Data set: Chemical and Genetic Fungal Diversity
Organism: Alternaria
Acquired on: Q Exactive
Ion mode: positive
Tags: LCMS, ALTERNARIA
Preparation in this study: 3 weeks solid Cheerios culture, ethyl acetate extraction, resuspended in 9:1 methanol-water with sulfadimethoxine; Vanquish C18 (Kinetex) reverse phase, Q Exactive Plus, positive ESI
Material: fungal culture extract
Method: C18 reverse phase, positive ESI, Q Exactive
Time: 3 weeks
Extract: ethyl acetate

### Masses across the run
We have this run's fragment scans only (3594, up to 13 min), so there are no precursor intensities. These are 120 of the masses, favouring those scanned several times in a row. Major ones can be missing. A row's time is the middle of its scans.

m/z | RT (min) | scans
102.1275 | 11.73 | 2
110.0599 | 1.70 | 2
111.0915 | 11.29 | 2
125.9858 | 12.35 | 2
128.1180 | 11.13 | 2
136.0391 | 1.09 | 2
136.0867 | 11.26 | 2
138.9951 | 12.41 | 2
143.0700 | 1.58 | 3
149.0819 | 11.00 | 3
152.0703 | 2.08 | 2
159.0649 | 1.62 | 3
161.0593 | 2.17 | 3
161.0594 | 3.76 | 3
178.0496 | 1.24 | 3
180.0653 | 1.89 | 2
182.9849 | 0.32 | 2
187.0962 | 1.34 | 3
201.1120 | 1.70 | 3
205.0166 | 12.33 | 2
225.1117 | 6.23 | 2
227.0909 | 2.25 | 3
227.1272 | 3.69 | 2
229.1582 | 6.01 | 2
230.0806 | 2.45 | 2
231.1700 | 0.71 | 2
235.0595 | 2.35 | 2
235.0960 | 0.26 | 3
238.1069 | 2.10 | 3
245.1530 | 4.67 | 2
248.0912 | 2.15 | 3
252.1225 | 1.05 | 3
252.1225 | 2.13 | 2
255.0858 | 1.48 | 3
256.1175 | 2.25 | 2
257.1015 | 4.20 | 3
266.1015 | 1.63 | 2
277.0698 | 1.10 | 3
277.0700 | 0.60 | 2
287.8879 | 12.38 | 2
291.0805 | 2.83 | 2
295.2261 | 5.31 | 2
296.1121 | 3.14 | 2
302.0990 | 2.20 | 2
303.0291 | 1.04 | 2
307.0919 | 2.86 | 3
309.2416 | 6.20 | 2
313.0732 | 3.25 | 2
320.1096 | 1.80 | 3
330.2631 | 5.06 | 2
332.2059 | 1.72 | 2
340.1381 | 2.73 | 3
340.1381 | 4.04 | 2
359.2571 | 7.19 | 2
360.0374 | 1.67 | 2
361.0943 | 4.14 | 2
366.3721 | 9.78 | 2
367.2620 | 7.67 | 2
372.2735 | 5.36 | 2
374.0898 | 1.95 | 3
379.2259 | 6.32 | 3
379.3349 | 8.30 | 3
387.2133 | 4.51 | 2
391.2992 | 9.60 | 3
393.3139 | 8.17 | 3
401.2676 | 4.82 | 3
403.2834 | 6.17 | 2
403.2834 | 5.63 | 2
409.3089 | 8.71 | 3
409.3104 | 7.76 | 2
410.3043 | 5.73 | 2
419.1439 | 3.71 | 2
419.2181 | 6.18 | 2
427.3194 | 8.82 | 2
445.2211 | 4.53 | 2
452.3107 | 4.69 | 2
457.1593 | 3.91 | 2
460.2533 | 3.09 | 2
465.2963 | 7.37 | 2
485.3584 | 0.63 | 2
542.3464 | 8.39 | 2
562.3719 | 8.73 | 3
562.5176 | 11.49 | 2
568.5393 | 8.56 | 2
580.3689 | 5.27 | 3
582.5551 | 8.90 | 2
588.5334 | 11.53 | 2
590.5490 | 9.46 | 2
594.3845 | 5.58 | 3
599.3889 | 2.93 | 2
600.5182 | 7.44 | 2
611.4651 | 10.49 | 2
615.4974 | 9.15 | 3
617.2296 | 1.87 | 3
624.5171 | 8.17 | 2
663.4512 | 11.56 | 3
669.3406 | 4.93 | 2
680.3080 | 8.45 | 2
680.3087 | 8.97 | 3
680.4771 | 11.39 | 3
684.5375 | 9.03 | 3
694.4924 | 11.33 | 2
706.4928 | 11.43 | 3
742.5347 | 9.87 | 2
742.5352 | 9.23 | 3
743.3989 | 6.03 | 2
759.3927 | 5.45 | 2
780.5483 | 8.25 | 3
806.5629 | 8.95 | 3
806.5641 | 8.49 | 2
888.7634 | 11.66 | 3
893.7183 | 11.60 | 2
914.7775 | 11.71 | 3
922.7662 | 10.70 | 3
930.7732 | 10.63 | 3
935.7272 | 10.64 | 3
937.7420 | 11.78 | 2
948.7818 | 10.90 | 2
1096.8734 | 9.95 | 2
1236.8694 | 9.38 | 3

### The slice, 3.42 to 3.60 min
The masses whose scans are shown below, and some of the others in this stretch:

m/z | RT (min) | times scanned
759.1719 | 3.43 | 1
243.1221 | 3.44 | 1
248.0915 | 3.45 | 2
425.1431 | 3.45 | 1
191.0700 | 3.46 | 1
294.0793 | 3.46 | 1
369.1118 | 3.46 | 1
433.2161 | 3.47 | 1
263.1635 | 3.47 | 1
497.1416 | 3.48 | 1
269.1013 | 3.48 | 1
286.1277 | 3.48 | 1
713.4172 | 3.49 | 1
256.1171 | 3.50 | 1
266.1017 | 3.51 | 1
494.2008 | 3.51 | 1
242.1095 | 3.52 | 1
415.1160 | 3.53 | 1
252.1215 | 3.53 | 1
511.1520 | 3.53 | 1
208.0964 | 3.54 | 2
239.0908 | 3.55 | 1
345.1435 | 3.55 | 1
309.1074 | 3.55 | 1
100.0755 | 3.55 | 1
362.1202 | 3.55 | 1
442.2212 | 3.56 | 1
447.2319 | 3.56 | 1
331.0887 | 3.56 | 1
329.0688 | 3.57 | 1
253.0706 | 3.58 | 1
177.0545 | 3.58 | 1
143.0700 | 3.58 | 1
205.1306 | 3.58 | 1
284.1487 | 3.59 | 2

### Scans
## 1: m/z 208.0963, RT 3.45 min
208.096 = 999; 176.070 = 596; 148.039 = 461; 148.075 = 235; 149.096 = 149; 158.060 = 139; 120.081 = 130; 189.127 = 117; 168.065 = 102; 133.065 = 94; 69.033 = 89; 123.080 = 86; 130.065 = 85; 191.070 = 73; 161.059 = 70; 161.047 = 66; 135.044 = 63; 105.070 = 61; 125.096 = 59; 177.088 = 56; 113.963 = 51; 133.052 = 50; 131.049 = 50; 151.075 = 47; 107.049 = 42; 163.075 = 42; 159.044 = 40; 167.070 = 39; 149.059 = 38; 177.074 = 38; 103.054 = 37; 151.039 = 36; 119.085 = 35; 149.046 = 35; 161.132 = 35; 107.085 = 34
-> Ion formula C11H14NO3+; adduct and structure open. (p = 1.00).
Fragment ions:
  69.033 = C4H5O+ loss of C7H9NO2
  103.054 = C8H7+ loss of C3H7NO3
  105.070 = C8H9+ loss of C3H5NO3
  107.049 = C7H7O+ loss of C4H7NO2
  107.085 = C8H11+ loss of C3H3NO3
  119.085 = C9H11+ loss of C2H3NO3
  120.081 = C8H10N+ loss of C3H4O3
  123.080 = C8H11O+ loss of C3H3NO2
  125.096 = C8H13O+ loss of C3HNO2
  130.065 = C9H8N+ loss of C2H6O3
  131.049 = C9H7O+ loss of C2H7NO2
  133.065 = C9H9O+ loss of C2H5NO2
  135.044 = C8H7O2+ loss of C3H7NO
  148.039 = C8H6NO2+ loss of C3H8O
  148.075 = C9H10NO+ loss of C2H4O2
  149.059 = C9H9O2+ loss of C2H5NO
  149.096 = C10H13O+ loss of CHNO2
  151.039 = C8H7O3+ loss of C3H7N
  151.075 = C9H11O2+ loss of C2H3NO
  158.060 = C10H8NO+
  159.044 = C10H7O2+
  161.047 = C9H7NO2+•
  161.059 = C10H9O2+ loss of CH5NO
  163.075 = C10H11O2+ loss of CH3NO
  167.070 = C9H11O3+ loss of C2H3N
  168.065 = C8H10NO3+ loss of C3H4
  176.070 = C10H10NO2+ loss of CH4O
  191.070 = C11H11O3+ loss of NH3
  208.096 = C11H14NO3+ (precursor)

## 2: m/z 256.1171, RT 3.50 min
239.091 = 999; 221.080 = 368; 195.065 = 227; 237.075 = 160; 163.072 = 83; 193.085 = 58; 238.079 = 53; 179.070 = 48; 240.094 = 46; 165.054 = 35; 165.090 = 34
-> Ion C12H18NO5+, likely [M+NH4]+ of C12H14O5; structure open. (p = 1.00).
Fragment ions:
  179.070 = C10H11O3+ loss of C2H7NO2
  193.085 = C11H13O3+ loss of CH5NO2
  195.065 = C10H11O4+ loss of C2H7NO
  221.080 = C12H13O4+ loss of H2O + NH3
  239.091 = C12H15O5+ loss of NH3

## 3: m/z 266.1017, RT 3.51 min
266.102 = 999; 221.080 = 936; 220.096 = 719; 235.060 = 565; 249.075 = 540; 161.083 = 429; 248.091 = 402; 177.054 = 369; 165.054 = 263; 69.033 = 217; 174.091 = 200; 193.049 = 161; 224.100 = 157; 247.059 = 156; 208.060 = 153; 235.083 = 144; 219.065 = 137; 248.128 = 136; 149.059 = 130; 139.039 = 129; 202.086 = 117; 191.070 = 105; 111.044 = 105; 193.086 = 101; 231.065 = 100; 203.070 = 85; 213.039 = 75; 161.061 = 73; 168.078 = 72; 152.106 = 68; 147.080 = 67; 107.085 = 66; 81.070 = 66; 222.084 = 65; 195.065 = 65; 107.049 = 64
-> Ion formula C13H16NO5+; adduct and structure open. (p = 1.00).
Fragment ions:
  69.033 = C4H5O+ loss of C9H11NO4
  81.070 = C6H9+ loss of C7H7NO5
  107.049 = C7H7O+ loss of C6H9NO4
  107.085 = C8H11+ loss of C5H5NO5
  111.044 = C6H7O2+ loss of C7H9NO3
  139.039 = C7H7O3+ loss of C6H9NO2
  147.080 = C10H11O+ loss of C3H5NO4
  149.059 = C9H9O2+ loss of C4H7NO3
  152.106 = C9H14NO+ loss of C4H2O4
  161.083 = C10H11NO+•
  165.054 = C9H9O3+ loss of C4H7NO2
  174.091 = C11H12NO+ loss of C2H4O4
  177.054 = C10H9O3+ loss of C3H7NO2
  191.070 = C11H11O3+ loss of C2H5NO2
  193.049 = C10H9O4+ loss of C3H7NO
  193.086 = C11H13O3+ loss of C2H3NO2
  195.065 = C10H11O4+ loss of C3H5NO
  202.086 = C12H12NO2+ loss of CH2O2 + H2O
  203.070 = C12H11O3+ loss of CH5NO2
  208.060 = C10H10NO4+ loss of C3H6O
  219.065 = C12H11O4+ loss of CH5NO
  220.096 = C12H14NO3+ loss of CH2O2
  221.080 = C12H13O4+ loss of CH3NO
  231.065 = C13H11O4+ loss of H2O + NH3
  235.060 = C12H11O5+ loss of CH5N
  235.083 = C12H13NO4+•
  248.091 = C13H14NO4+ loss of H2O
  249.075 = C13H13O5+ loss of NH3
  266.102 = C13H16NO5+ (precursor)

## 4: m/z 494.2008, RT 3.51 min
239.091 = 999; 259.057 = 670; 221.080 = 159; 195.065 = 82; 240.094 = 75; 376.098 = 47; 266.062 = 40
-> Appears at about the same time as scan 2, and the two masses fit one molecule, C12H14O5, as [M+NH4]+ there and [2M+NH4]+ here. So this ion is probably C24H32NO10+.
Fragment ions:
  195.065 = C10H11O4+
  221.080 = C12H13O4+
  239.091 = C12H15O5+

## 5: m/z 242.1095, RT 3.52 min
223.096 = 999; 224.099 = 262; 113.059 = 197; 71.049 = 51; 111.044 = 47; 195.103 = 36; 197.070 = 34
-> Low-mass fragments fit 113.059 C6H9O2+, 71.049 C4H7O+. No formula scored well. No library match.

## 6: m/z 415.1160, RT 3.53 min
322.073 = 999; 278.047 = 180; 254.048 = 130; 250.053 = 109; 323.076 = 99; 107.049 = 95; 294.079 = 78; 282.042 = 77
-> Candidate ion formulas, none certain: C17H23N2O8S+, score 0.81; C20H20ClN4O4+, score 0.18. Top candidate: [M+H]+ of C17H22N2O8S. Assuming C17H23N2O8S+: fragment formulas: 322.073 C15H16NO5S+, 294.079 C14H16NO4S+, 282.042 C12H12NO5S+, 278.047 C13H12NO4S+, 254.048 C11H12NO4S+, 250.053 C12H12NO3S+, 107.049 C7H7O+. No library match.

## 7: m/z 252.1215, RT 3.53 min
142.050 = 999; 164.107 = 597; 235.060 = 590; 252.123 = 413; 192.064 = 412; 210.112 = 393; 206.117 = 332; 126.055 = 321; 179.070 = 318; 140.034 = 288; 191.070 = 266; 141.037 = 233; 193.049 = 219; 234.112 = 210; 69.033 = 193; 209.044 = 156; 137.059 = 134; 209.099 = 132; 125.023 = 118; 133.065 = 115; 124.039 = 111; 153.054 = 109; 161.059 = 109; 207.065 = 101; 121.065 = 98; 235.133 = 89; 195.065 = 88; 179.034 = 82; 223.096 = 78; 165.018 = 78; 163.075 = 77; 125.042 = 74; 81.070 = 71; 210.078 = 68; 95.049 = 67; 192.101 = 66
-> Precursor loses H2O to 234.112, CH2O2 to 206.117, C3H9N to 193.049, C3H9NO2 to 161.059. Low-mass fragments fit 164.107 C10H14NO+, 153.054 C8H9O3+, 142.050 C6H8NO3+, 140.034 C6H6NO3+, 137.059 C8H9O2+, 126.055 C6H8NO2+, 125.023 C6H5O3+, 124.039 C6H6NO2+, 121.065 C8H9O+, 95.049 C6H7O+, 81.070 C6H9+, 69.033 C4H5O+. No formula scored well. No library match.

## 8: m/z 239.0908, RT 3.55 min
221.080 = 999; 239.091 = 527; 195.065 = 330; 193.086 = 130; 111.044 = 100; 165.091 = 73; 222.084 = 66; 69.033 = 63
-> Ion formula C12H15O5+; adduct and structure open. (p = 1.00).
Fragment ions:
  69.033 = C4H5O+ loss of C8H10O4
  111.044 = C6H7O2+ loss of C6H8O3
  165.091 = C10H13O2+ loss of C2H2O3
  193.086 = C11H13O3+ loss of CH2O2
  195.065 = C10H11O4+ loss of C2H4O
  221.080 = C12H13O4+ loss of H2O
  239.091 = C12H15O5+ (precursor)

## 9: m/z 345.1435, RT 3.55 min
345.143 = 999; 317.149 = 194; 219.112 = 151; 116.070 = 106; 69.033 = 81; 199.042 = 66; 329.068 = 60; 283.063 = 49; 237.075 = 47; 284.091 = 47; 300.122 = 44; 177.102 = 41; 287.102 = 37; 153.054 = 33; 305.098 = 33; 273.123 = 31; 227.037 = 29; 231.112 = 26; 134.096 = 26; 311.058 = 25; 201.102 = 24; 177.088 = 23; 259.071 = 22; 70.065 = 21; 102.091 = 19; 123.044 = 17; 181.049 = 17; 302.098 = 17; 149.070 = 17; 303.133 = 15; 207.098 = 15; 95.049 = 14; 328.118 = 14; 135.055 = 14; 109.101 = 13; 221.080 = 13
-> Ion formula probably C18H21N2O5+. (p = 0.58).
Fragment ions:
  69.033 = C4H5O+
  70.065 = C4H8N+
  95.049 = C6H7O+
  102.091 = C5H12NO+
  109.101 = C8H13+
  116.070 = C5H10NO2+
  123.044 = C7H7O2+
  134.096 = C9H12N+
  135.055 = C7H7N2O+
  149.070 = C8H9N2O+ loss of C10H12O4
  153.054 = C8H9O3+ loss of C10H12N2O2
  177.102 = C10H13N2O+ loss of C8H8O4
  181.049 = C9H9O4+ loss of C9H12N2O
  201.102 = C12H13N2O+ loss of C6H8O4
  219.112 = C12H15N2O2+ loss of C6H6O3
  221.080 = C12H13O4+ loss of C6H8N2O
  231.112 = C13H15N2O2+ loss of C5H6O3
  237.075 = C12H13O5+ loss of C6H8N2
  259.071 = C13H11N2O4+ loss of C5H10O
  273.123 = C15H17N2O3+ loss of C3H4O2
  284.091 = C16H14NO4+ loss of C2H7NO
  287.102 = C15H15N2O4+ loss of C3H6O
  300.122 = C17H18NO4+ loss of CH3NO
  303.133 = C16H19N2O4+ loss of C2H2O
  317.149 = C17H21N2O4+ loss of CO
  328.118 = C18H18NO5+ loss of NH3
  345.143 = C18H21N2O5+ (precursor)

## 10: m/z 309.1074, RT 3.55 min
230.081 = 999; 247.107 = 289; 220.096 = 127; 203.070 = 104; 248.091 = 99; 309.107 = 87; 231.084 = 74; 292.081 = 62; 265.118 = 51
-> Ion formula C14H17N2O6+; adduct and structure open. (p = 1.00).
Fragment ions:
  203.070 = C12H11O3+ loss of C2H6N2O3
  220.096 = C12H14NO3+ loss of C2H3NO3
  230.081 = C13H12NO3+ loss of CH5NO3
  247.107 = C13H15N2O3+ loss of CH2O3
  248.091 = C13H14NO4+ loss of CH3NO2
  265.118 = C13H17N2O4+ loss of CO2
  292.081 = C14H14NO6+ loss of NH3
  309.107 = C14H17N2O6+ (precursor)

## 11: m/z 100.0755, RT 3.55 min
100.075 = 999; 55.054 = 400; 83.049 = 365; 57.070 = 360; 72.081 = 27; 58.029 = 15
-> Ion formula C5H10NO+; adduct and structure open. (p = 1.00).
Fragment ions:
  55.054 = C4H7+ loss of CH3NO
  57.070 = C4H9+ loss of HNCO
  72.081 = C4H10N+ loss of CO
  83.049 = C5H7O+ loss of NH3
  100.075 = C5H10NO+ (precursor)

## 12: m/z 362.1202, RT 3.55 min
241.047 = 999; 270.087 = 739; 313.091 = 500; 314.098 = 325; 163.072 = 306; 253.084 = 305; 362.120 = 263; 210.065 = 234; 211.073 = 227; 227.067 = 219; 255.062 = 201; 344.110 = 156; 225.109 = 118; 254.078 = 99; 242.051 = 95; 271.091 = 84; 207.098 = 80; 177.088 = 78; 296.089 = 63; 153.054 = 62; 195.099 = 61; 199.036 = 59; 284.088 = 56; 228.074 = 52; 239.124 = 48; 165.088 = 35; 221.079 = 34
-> Ion formula probably C16H21NNaO7+. This ion alone may not settle the call. (p = 0.50).
Fragment ions:
  153.054 = C8H9O3+
  163.072 = C8H12NaO2+ loss of C8H9NO5
  177.088 = C9H14NaO2+ loss of C7H7NO5
  195.099 = C9H16NaO3+ loss of C7H5NO4
  199.036 = C10H8NaO3+ loss of C6H13NO4
  207.098 = C10H16NaO3+ loss of C6H5NO4
  210.065 = C12H11NaO2+•
  211.073 = C12H12NaO2+ loss of C4H9NO5
  225.109 = C10H18NaO4+ loss of C6H3NO3
  227.067 = C12H12NaO3+ loss of C4H9NO4
  241.047 = C12H10NaO4+ loss of C4H11NO3
  254.078 = C13H13NNaO3+ loss of C3H8O4
  255.062 = C13H12NaO4+ loss of C3H9NO3
  284.088 = C14H15NNaO4+ loss of C2H6O3
  314.098 = C15H17NNaO5+ loss of CH4O2
  344.110 = C16H19NNaO6+ loss of H2O
  362.120 = C16H21NNaO7+ (precursor)

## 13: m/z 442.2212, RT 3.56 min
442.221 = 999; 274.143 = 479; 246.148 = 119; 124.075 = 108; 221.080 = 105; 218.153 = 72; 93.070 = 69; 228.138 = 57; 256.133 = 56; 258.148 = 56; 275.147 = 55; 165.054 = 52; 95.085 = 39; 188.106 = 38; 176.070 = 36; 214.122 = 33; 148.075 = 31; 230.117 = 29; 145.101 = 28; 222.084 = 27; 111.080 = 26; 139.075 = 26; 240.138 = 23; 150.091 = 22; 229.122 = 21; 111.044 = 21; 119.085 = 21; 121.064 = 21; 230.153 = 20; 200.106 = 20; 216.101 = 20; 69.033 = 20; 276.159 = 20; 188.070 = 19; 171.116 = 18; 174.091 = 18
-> Ion formula C25H32NO6+; adduct and structure open. (p = 0.96).
Fragment ions:
  69.033 = C4H5O+
  93.070 = C7H9+
  95.085 = C7H11+
  111.044 = C6H7O2+
  111.080 = C7H11O+
  119.085 = C9H11+
  121.064 = C8H9O+
  124.075 = C7H10NO+
  139.075 = C8H11O2+
  145.101 = C11H13+
  148.075 = C9H10NO+
  150.091 = C9H12NO+
  165.054 = C9H9O3+
  176.070 = C10H10NO2+
  188.106 = C12H14NO+
  200.106 = C13H14NO+
  214.122 = C14H16NO+
  216.101 = C13H14NO2+
  218.153 = C14H20NO+
  221.080 = C12H13O4+
  228.138 = C15H18NO+
  229.122 = C15H17O2+
  230.117 = C14H16NO2+
  230.153 = C15H20NO+
  240.138 = C16H18NO+
  246.148 = C15H20NO2+ loss of C10H12O4
  256.133 = C16H18NO2+ loss of C9H14O4
  258.148 = C16H20NO2+ loss of C9H12O4
  274.143 = C16H20NO3+ loss of C9H12O3
  276.159 = C16H22NO3+ loss of C9H10O3
  442.221 = C25H32NO6+ (precursor)

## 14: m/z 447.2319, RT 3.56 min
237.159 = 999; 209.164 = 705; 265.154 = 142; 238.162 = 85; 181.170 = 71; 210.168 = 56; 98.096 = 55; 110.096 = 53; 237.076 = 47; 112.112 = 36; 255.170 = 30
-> Low-mass fragments fit 110.096 C7H12N+, 98.096 C6H12N+. No formula scored well. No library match.

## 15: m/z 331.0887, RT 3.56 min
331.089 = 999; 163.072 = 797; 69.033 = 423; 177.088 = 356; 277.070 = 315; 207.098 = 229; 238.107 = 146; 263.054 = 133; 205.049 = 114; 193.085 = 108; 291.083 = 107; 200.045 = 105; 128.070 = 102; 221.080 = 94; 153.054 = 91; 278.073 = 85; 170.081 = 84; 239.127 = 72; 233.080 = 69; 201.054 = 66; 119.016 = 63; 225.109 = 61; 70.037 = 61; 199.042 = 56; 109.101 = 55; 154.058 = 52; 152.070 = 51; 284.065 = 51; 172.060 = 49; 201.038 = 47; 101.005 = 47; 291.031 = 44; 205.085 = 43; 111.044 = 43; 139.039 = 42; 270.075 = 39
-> Ion formula C14H16N2NaO6+; adduct and structure open. This ion alone may not settle the call. (p = 0.95).
Fragment ions:
  69.033 = C4H5O+
  109.101 = C8H13+
  111.044 = C6H7O2+
  128.070 = C6H10NO2+
  139.039 = C7H7O3+ loss of C7H9N2NaO3
  152.070 = C8H10NO2+ loss of C6H6NNaO4
  153.054 = C8H9O3+ loss of C6H7N2NaO3
  163.072 = C8H12NaO2+ loss of C6H4N2O4
  170.081 = C8H12NO3+ loss of C6H4NNaO3
  172.060 = C7H10NO4+ loss of C7H6NNaO2
  193.085 = C11H13O3+ loss of C3H3N2NaO3
  200.045 = C10H9NaO3+•
  201.054 = C12H9O3+ loss of C2H7N2NaO3
  205.049 = C11H9O4+ loss of C3H7N2NaO2
  205.085 = C12H13O3+ loss of C2H3N2NaO3
  221.080 = C12H13O4+ loss of C2H3N2NaO2
  233.080 = C13H13O4+ loss of CH3N2NaO2
  238.107 = C12H16NO4+ loss of C2NNaO2
  263.054 = C13H11O6+ loss of CH5N2Na
  277.070 = C14H13O6+ loss of H3N2Na
  291.083 = C13H16NaO6+ loss of CN2
  331.089 = C14H16N2NaO6+ (precursor)

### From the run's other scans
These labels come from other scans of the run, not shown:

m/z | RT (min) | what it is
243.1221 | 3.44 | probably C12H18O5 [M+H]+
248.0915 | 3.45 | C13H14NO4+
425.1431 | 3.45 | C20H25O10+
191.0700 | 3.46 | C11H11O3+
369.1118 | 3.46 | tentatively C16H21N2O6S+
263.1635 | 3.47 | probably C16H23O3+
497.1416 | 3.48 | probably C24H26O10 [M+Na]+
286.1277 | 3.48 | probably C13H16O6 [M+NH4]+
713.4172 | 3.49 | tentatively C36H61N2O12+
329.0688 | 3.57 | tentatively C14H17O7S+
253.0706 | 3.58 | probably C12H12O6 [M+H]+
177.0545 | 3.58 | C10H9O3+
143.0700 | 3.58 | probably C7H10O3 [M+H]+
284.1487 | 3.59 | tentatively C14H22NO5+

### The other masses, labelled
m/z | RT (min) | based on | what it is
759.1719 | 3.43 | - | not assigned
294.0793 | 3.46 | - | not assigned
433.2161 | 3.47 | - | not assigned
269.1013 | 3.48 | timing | probably [M+H]+ of the molecule that gives 286.1277 (C13H16O6)
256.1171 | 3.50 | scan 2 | probably C12H14O5 [M+NH4]+
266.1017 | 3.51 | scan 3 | C13H16NO5+
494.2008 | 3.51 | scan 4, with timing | probably [2M+NH4]+ of the molecule that gives 256.1171 (C12H14O5)
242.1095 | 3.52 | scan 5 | not assigned
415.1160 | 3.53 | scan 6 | not assigned
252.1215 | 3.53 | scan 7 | not assigned
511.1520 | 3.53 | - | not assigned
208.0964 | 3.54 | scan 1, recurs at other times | C11H14NO3+ (perhaps background, or a peak's tail)
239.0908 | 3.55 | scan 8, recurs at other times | C12H15O5+ (perhaps background, or a peak's tail)
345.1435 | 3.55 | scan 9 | tentatively C18H21N2O5+
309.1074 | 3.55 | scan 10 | C14H17N2O6+
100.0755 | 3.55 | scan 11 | C5H10NO+
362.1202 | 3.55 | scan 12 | tentatively C16H21NNaO7+
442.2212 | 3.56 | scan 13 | C25H32NO6+
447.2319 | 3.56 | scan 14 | not assigned
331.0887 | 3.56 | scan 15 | probably C14H16N2NaO6+
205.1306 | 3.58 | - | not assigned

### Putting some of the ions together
- At 3.48 min, 2 masses probably come from one molecule, C13H16O6: 286.1277 [M+NH4]+ and 269.1013 [M+H]+.
- At 3.50 min, 2 masses probably come from one molecule, C12H14O5: 256.1171 [M+NH4]+ and 494.2008 [2M+NH4]+.